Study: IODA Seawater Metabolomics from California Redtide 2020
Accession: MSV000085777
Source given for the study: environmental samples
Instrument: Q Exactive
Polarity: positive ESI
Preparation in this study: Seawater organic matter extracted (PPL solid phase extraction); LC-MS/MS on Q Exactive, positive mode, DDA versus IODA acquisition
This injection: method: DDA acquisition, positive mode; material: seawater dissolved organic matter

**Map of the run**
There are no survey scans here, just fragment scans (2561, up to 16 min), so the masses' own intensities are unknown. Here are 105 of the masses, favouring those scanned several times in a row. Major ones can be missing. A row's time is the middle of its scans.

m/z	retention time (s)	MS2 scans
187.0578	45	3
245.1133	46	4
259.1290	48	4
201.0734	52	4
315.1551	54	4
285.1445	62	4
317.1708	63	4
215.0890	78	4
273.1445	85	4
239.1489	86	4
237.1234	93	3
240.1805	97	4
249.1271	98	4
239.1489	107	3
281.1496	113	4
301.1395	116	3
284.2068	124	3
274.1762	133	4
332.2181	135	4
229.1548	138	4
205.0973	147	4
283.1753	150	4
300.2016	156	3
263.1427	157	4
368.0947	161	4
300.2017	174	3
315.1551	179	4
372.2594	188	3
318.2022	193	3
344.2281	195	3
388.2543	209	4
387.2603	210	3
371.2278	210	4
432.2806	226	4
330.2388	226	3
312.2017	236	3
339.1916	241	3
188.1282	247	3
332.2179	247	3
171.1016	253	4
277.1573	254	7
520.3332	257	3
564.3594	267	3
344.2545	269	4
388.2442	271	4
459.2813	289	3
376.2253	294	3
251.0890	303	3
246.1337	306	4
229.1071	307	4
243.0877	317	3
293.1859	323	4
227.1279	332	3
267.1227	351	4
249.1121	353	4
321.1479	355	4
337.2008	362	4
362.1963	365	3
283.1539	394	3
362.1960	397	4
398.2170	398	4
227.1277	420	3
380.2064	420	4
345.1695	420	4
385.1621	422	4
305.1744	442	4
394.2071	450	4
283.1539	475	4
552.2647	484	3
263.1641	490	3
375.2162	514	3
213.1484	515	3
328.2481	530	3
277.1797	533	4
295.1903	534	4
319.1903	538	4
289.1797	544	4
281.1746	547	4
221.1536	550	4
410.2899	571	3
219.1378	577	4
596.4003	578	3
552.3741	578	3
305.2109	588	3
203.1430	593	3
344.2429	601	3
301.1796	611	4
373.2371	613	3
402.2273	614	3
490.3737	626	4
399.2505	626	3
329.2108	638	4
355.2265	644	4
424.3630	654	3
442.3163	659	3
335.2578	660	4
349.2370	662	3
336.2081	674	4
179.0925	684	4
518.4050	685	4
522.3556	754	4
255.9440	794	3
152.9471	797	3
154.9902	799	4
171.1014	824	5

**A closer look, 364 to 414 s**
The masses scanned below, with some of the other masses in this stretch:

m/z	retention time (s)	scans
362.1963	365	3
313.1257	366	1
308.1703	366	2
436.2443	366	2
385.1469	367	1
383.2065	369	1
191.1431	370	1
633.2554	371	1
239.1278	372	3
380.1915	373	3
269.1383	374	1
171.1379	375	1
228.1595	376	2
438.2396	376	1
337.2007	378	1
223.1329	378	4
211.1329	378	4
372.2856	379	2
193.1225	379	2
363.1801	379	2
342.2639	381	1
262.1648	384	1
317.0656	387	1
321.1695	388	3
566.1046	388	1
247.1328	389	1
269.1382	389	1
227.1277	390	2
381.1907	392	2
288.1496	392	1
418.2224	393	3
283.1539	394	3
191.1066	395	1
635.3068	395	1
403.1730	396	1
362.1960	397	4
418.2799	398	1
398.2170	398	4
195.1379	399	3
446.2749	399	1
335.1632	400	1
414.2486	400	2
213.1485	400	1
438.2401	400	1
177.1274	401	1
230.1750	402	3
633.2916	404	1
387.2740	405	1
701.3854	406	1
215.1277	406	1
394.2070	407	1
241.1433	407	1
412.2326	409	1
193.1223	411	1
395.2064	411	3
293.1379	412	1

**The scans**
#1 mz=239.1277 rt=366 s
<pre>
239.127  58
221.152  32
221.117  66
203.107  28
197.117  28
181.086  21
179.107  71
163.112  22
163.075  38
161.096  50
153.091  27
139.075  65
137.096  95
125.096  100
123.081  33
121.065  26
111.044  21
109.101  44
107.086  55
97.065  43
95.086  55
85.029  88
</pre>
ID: C13H19O4+; most likely C13H18O4 as [M+H]+. No structure assigned.
Fragment ions: 85.029: C4H5O2+ | 95.086: C7H11+ | 97.065: C6H9O+ | 107.086: C8H11+ | 109.101: C8H13+ | 111.044: C6H7O2+ | 121.065: C8H9O+ | 125.096: C8H13O+ | 137.096: C9H13O+ | 139.075: C8H11O2+ | 153.091: C9H13O2+ | 161.096: C11H13O+ | 163.075: C10H11O2+ | 163.112: C11H15O+ | 179.107: C11H15O2+ | 181.086: C10H13O3+ | 197.117: C11H17O3+ | 203.107: C13H15O2+ | 221.117: C13H17O3+ | 239.127: precursor

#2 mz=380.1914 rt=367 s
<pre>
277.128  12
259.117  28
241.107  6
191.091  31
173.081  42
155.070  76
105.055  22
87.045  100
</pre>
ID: [M+NH4]+ of C16H26O9, probably CC(O)CC(=O)OC(C)CC(=O)OC(C)CC(=O)OC(C)CC(=O)O. Likely class: Carboxylic acids and derivatives.
Possible structures for C16H26O9 [M+NH4]+ (probability): CC(O)CC(=O)OC(C)CC(=O)OC(C)CC(=O)OC(C)CC(=O)O (0.71) | something else (0.29)
Fragment ions: 87.045: C4H7O2+ | 105.055: C4H9O3+ | 155.070: C8H11O3+ | 173.081: C8H13O4+ | 191.091: C8H15O5+ | 259.117: C12H19O6+ | 277.128: C12H21O7+

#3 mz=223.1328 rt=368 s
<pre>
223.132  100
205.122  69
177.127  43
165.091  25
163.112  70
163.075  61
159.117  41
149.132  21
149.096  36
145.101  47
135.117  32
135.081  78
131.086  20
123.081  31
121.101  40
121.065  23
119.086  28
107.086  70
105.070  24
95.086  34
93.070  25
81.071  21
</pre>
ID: Ion formula C13H19O3+; adduct and structure open.
Fragment ions: 81.071: C6H9+ | 93.070: C7H9+ | 95.086: C7H11+ | 105.070: C8H9+ | 107.086: C8H11+ | 119.086: C9H11+ | 121.065: C8H9O+ | 135.117: C10H15+ | 149.096: C10H13O+ | 149.132: C11H17+ | 159.117: C12H15+ | 163.075: C10H11O2+ | 163.112: C11H15O+ | 165.091: C10H13O2+ | 177.127: C12H17O+ | 205.122: C13H17O2+ | 223.132: precursor

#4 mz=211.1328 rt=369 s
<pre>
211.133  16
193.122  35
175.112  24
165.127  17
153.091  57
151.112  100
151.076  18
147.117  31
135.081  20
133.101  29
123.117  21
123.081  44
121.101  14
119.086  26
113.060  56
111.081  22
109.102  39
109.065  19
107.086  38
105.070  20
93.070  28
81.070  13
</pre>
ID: Ion formula C12H19O3+; adduct and structure open.
Fragment ions: 81.070: C6H9+ | 93.070: C7H9+ | 105.070: C8H9+ | 107.086: C8H11+ | 109.065: C7H9O+ | 109.102: C8H13+ | 111.081: C7H11O+ | 113.060: C6H9O2+ | 119.086: C9H11+ | 123.117: C9H15+ | 147.117: C11H15+ | 151.076: C9H11O2+ | 151.112: C10H15O+ | 153.091: C9H13O2+ | 165.127: C11H17O+ | 175.112: C12H15O+ | 193.122: C12H17O2+ | 211.133: precursor

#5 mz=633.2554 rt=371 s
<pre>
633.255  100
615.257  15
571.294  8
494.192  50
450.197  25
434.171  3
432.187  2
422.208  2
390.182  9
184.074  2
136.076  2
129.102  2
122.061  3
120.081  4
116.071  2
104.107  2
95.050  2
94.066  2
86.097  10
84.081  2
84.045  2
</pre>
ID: Ion formula probably C33H37N4O9+.
Fragment ions: 84.045: C4H6NO+ | 84.081: C5H10N+ | 86.097: C5H12N+ | 116.071: C5H10NO2+ | 120.081: C8H10N+ | 122.061: C7H8NO+ | 129.102: C6H13N2O+ | 390.182: C23H24N3O3+ | 422.208: C24H28N3O4+ | 434.171: C24H24N3O5+ | 450.197: C32H24N3+ | 494.192: C26H28N3O7+ | 633.255: precursor

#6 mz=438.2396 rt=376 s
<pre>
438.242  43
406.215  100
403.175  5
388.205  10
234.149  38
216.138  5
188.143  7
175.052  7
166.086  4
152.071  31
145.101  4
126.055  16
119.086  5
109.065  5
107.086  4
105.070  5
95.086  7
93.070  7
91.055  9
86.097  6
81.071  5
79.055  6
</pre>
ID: Precursor loses CH4O to 406.215. Small ions: 152.071 C8H10NO2+, 126.055 C6H8NO2+, 119.086 C9H11+, 95.086 C7H11+, 93.070 C7H9+, 91.055 C7H7+, 86.097 C5H12N+, 81.071 C6H9+, 79.055 C6H7+.

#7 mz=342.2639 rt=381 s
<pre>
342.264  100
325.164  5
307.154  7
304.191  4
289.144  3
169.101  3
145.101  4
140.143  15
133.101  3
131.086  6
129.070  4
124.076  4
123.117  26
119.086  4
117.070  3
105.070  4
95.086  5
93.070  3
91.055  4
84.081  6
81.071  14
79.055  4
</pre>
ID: Ion formula C19H36NO4+; adduct and structure open. This scan alone may not settle the call.
Fragment ions: 79.055: C6H7+ | 81.071: C6H9+ | 84.081: C5H10N+ | 91.055: C7H7+ | 93.070: C7H9+ | 95.086: C7H11+ | 105.070: C8H9+ | 117.070: C9H9+ | 119.086: C9H11+ | 123.117: C9H15+ | 124.076: C7H10NO+ | 129.070: C10H9+ | 140.143: C9H18N+ | 169.101: C13H13+ | 342.264: precursor

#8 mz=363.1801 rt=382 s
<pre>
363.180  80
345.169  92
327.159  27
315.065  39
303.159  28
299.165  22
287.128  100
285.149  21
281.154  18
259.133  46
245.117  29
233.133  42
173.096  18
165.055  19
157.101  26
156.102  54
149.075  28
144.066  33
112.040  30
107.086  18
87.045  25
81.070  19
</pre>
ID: C20H27O6+; most likely C20H26O6 as [M+H]+. No structure assigned.
Fragment ions: 81.070: C6H9+ | 87.045: C4H7O2+ | 107.086: C8H11+ | 157.101: C12H13+ | 165.055: C9H9O3+ | 173.096: C12H13O+ | 233.133: C18H17+ | 245.117: C15H17O3+ | 259.133: C16H19O3+ | 281.154: C19H21O2+ | 285.149: C18H21O3+ | 287.128: C17H19O4+ | 299.165: C19H23O3+ | 303.159: C18H23O4+ | 327.159: C20H23O4+ | 345.169: C20H25O5+ | 363.180: precursor

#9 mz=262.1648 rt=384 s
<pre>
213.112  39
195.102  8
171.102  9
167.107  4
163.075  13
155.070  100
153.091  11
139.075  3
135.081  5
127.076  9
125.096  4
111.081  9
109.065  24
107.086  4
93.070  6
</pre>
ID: C12H24NO5+; most likely C12H20O5 as [M+NH4]+. No structure assigned. Much of the strong signal is not assigned to this ion.

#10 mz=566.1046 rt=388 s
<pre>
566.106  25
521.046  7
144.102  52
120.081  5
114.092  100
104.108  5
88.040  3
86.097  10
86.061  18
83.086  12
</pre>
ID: Small ions: 144.102 C7H14NO2+, 114.092 C6H12NO+, 86.097 C5H12N+, 86.061 C4H8NO+, 83.086 C6H11+.

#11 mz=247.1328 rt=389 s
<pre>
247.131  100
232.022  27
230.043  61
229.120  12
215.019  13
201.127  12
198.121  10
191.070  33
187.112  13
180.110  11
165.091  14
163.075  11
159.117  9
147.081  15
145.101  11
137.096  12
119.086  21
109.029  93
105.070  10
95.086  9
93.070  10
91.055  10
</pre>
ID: Precursor loses CH2O2 to 201.127, C4H8 to 191.070, C2H4O2 to 187.112. Small ions: 159.117 C12H15+, 137.096 C9H13O+, 119.086 C9H11+, 109.029 C6H5O2+, 105.070 C8H9+, 95.086 C7H11+, 93.070 C7H9+, 91.055 C7H7+.

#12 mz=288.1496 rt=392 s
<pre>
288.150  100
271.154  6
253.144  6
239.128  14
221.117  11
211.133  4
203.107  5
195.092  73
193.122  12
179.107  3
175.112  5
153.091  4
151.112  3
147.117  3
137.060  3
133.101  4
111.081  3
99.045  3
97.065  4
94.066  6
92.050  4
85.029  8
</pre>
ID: Tentatively C.I. Basic Red 9, N=C1C=CC(=C(c2ccc(N)cc2)c2ccc(N)cc2)C=C1 or a related isomer (C19H17N3, [M+H]+).
Possible structures for C19H17N3 [M+H]+ (probability): C.I. Basic Red 9, N=C1C=CC(=C(c2ccc(N)cc2)c2ccc(N)cc2)C=C1 (0.23) | Triphenylguanidine, c1ccc(N=C(Nc2ccccc2)Nc2ccccc2)cc1 (0.06) | N=C1C=CC(=C(c2cccc(N)c2)c2cccc(N)c2)C=C1 (0.04) | something else (0.67)
Fragment ions: 92.050: C6H6N+ | 94.066: C6H8N+ | 195.092: C13H11N2+ | 288.150: precursor

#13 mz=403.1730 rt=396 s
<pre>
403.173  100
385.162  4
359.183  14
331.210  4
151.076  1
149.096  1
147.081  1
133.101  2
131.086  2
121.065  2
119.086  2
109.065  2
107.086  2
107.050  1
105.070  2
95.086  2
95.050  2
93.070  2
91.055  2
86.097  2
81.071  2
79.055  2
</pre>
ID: Precursor loses CO2 to 359.183. Small ions: 149.096 C10H13O+, 121.065 C8H9O+, 119.086 C9H11+, 109.065 C7H9O+, 107.086 C8H11+, 107.050 C7H7O+, 105.070 C8H9+, 95.086 C7H11+, 95.050 C6H7O+, 93.070 C7H9+, 91.055 C7H7+, 86.097 C5H12N+, 81.071 C6H9+, 79.055 C6H7+.

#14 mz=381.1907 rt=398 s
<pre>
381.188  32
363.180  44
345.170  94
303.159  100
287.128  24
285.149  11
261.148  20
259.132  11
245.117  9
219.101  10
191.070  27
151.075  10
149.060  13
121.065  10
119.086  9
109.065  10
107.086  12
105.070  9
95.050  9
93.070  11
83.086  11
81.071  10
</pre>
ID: C20H29O7+; most likely C20H28O7 as [M+H]+. No structure assigned.
Fragment ions: 81.071: C6H9+ | 83.086: C6H11+ | 93.070: C7H9+ | 95.050: C6H7O+ | 105.070: C8H9+ | 107.086: C8H11+ | 109.065: C7H9O+ | 119.086: C9H11+ | 121.065: C8H9O+ | 149.060: C9H9O2+ | 151.075: C9H11O2+ | 191.070: C11H11O3+ | 219.101: C13H15O3+ | 245.117: C15H17O3+ | 261.148: C16H21O3+ | 285.149: C18H21O3+ | 287.128: C17H19O4+ | 303.159: C18H23O4+ | 345.170: C20H25O5+ | 363.180: C20H27O6+ | 381.188: precursor

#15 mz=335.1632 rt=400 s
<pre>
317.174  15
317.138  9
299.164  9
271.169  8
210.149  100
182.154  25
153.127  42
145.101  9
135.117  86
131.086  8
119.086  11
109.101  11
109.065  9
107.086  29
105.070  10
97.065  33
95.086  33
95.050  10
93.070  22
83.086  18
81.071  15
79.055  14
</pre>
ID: [M+H]+ of C14H26N2O5S; best candidate, uncertain: CCCCCCCC=CC(=O)NCC(=O)NCCS(=O)(=O)O. This scan alone may not settle the call.
Possible structures for C14H26N2O5S [M+H]+ (probability): CCCCCCCC=CC(=O)NCC(=O)NCCS(=O)(=O)O (0.57) | something else (0.43)
Fragment ions: 79.055: C6H7+ | 81.071: C6H9+ | 83.086: C6H11+ | 93.070: C7H9+ | 95.050: C6H7O+ | 95.086: C7H11+ | 97.065: C6H9O+ | 105.070: C8H9+ | 107.086: C8H11+ | 109.065: C7H9O+ | 109.101: C8H13+ | 119.086: C9H11+ | 135.117: C10H15+ | 153.127: C10H17O+ | 182.154: C11H20NO+ | 210.149: C12H20NO2+

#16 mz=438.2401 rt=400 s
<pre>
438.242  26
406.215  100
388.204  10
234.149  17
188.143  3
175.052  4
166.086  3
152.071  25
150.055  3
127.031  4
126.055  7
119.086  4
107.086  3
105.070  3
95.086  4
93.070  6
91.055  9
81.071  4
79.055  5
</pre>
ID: Precursor loses CH4O to 406.215. Small ions: 152.071 C8H10NO2+, 126.055 C6H8NO2+, 93.070 C7H9+, 91.055 C7H7+. Tentative formulas, best first: C23H37NO5P+, score 0.21.

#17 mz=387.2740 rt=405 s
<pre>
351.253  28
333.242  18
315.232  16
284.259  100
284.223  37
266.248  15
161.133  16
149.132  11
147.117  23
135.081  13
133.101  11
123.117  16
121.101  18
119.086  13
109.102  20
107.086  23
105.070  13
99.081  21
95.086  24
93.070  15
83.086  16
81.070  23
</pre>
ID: C21H39O6+; most likely C21H38O6 as [M+H]+. No structure assigned.
Fragment ions: 81.070: C6H9+ | 83.086: C6H11+ | 93.070: C7H9+ | 95.086: C7H11+ | 99.081: C6H11O+ | 105.070: C8H9+ | 107.086: C8H11+ | 109.102: C8H13+ | 119.086: C9H11+ | 123.117: C9H15+ | 147.117: C11H15+ | 149.132: C11H17+ | 161.133: C12H17+ | 315.232: C21H31O2+ | 333.242: C21H33O3+ | 351.253: C21H35O4+

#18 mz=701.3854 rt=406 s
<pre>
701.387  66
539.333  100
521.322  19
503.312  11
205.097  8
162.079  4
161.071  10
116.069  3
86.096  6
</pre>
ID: Precursor loses C6H10O5 to 539.333, C6H12O6 to 521.322.

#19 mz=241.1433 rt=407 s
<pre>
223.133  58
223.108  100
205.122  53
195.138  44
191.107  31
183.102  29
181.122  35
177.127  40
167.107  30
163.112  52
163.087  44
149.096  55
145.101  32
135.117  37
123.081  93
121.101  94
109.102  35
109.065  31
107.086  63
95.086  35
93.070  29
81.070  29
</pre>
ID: C13H21O4+; most likely C13H20O4 as [M+H]+. No structure assigned.
Fragment ions: 81.070: C6H9+ | 93.070: C7H9+ | 95.086: C7H11+ | 107.086: C8H11+ | 109.065: C7H9O+ | 109.102: C8H13+ | 135.117: C10H15+ | 149.096: C10H13O+ | 163.112: C11H15O+ | 167.107: C10H15O2+ | 177.127: C12H17O+ | 181.122: C11H17O2+ | 183.102: C10H15O3+ | 191.107: C12H15O2+ | 195.138: C12H19O2+ | 205.122: C13H17O2+ | 223.133: C13H19O3+

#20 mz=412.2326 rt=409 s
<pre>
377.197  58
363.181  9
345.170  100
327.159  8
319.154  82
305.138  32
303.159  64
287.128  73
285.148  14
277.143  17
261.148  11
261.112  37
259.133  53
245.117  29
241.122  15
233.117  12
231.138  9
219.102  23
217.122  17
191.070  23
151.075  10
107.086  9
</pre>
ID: C21H34NO7+; most likely C21H30O7 as [M+NH4]+. No structure assigned.
Fragment ions: 107.086: C8H11+ | 151.075: C9H11O2+ | 191.070: C11H11O3+ | 217.122: C14H17O2+ | 219.102: C13H15O3+ | 231.138: C15H19O2+ | 233.117: C14H17O3+ | 261.148: C16H21O3+ | 277.143: C16H21O4+ | 285.148: C18H21O3+ | 303.159: C18H23O4+ | 319.154: C18H23O5+ | 327.159: C20H23O4+ | 345.170: C20H25O5+ | 363.181: C20H27O6+ | 377.197: C21H29O6+

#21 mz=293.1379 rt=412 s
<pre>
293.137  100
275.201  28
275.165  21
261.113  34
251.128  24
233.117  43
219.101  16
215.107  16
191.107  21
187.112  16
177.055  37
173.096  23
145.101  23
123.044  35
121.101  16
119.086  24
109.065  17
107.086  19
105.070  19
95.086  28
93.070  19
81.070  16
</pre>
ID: Precursor loses CH4O to 261.113, C2H2O to 251.128, C2H4O2 to 233.117. Small ions: 123.044 C7H7O2+, 119.086 C9H11+, 109.065 C7H9O+, 107.086 C8H11+, 105.070 C8H9+, 95.086 C7H11+, 93.070 C7H9+, 81.070 C6H9+.

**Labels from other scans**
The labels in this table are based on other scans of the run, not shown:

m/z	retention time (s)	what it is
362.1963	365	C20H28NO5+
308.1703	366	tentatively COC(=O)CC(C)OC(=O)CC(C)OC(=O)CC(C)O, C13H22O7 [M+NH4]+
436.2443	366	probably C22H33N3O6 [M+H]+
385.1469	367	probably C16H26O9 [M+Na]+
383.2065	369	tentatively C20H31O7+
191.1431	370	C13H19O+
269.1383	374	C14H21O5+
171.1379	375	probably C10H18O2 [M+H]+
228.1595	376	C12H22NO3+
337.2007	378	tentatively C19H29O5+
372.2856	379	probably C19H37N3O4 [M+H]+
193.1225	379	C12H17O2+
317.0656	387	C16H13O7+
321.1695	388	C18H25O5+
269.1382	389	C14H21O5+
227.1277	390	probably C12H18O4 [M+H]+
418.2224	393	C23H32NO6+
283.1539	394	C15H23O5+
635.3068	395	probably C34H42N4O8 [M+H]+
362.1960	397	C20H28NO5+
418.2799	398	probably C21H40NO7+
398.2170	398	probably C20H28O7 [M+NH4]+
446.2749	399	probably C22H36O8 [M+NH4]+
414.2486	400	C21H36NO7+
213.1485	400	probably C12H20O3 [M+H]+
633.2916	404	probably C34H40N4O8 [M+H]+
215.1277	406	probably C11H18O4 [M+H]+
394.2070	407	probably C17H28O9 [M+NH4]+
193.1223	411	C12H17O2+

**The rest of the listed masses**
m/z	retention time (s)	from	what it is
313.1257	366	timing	probably [M+Na]+ of the molecule that gives 308.1703 (tentatively COC(=O)CC(C)OC(=O)CC(C)OC(=O)CC(C)O)
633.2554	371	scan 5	tentatively C33H37N4O9+
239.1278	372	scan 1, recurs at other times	probably C13H18O4 [M+H]+ (perhaps background, or a peak's tail)
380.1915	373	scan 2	likely CC(O)CC(=O)OC(C)CC(=O)OC(C)CC(=O)OC(C)CC(=O)O, C16H26O9 [M+NH4]+
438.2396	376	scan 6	unlabelled
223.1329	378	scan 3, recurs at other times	C13H19O3+ (perhaps background, or a peak's tail)
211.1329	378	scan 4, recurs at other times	C12H19O3+ (perhaps background, or a peak's tail)
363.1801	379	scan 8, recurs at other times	probably C20H26O6 [M+H]+ (perhaps background, or a peak's tail)
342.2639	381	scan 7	probably C19H36NO4+
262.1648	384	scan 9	probably C12H20O5 [M+NH4]+ (the spectrum may be mixed)
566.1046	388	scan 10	unlabelled
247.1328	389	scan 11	unlabelled
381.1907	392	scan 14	probably C20H28O7 [M+H]+
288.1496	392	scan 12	tentatively C.I. Basic Red 9 or an isomer, C19H17N3 [M+H]+, usually a lab contaminant
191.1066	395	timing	probably [M+H-2H2O]+ of the molecule that gives 227.1277 (C12H18O4)
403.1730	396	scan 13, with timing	probably [M+Na]+ of the molecule that gives 381.1907 (C20H28O7)
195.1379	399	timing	probably [M+H-H2O]+ of the molecule that gives 213.1485 (C12H20O3)
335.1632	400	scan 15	tentatively CCCCCCCC=CC(=O)NCC(=O)NCCS(=O)(=O)O, C14H26N2O5S [M+H]+
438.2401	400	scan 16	unlabelled
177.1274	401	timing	probably [M+H-2H2O]+ of the molecule that gives 213.1485 (C12H20O3)
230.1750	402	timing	probably [M+NH4]+ of the molecule that gives 213.1485 (C12H20O3)
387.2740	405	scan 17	probably C21H38O6 [M+H]+
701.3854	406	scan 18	unlabelled
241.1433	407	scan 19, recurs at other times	probably C13H20O4 [M+H]+ (perhaps background, or a peak's tail)
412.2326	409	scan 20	probably C21H30O7 [M+NH4]+
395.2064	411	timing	probably [M+H]+ of the molecule that gives 412.2326 (C21H30O7)
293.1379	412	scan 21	unlabelled

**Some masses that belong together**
- At 366 s, 2 masses probably come from one molecule, tentatively COC(=O)CC(C)OC(=O)CC(C)OC(=O)CC(C)O (C13H22O7): 308.1703 [M+NH4]+ and 313.1257 [M+Na]+.
- At 390 s, 2 masses probably come from one molecule, C12H18O4: 227.1277 [M+H]+ and 191.1066 [M+H-2H2O]+.
- At 392 s, 2 masses probably come from one molecule, C20H28O7: 381.1907 [M+H]+ and 403.1730 [M+Na]+.
- At 400 s, 4 masses probably come from one molecule, C12H20O3: 213.1485 [M+H]+, 230.1750 [M+NH4]+, 195.1379 [M+H-H2O]+ and 177.1274 [M+H-2H2O]+.
- At 409 s, 2 masses probably come from one molecule, C21H30O7: 412.2326 [M+NH4]+ and 395.2064 [M+H]+.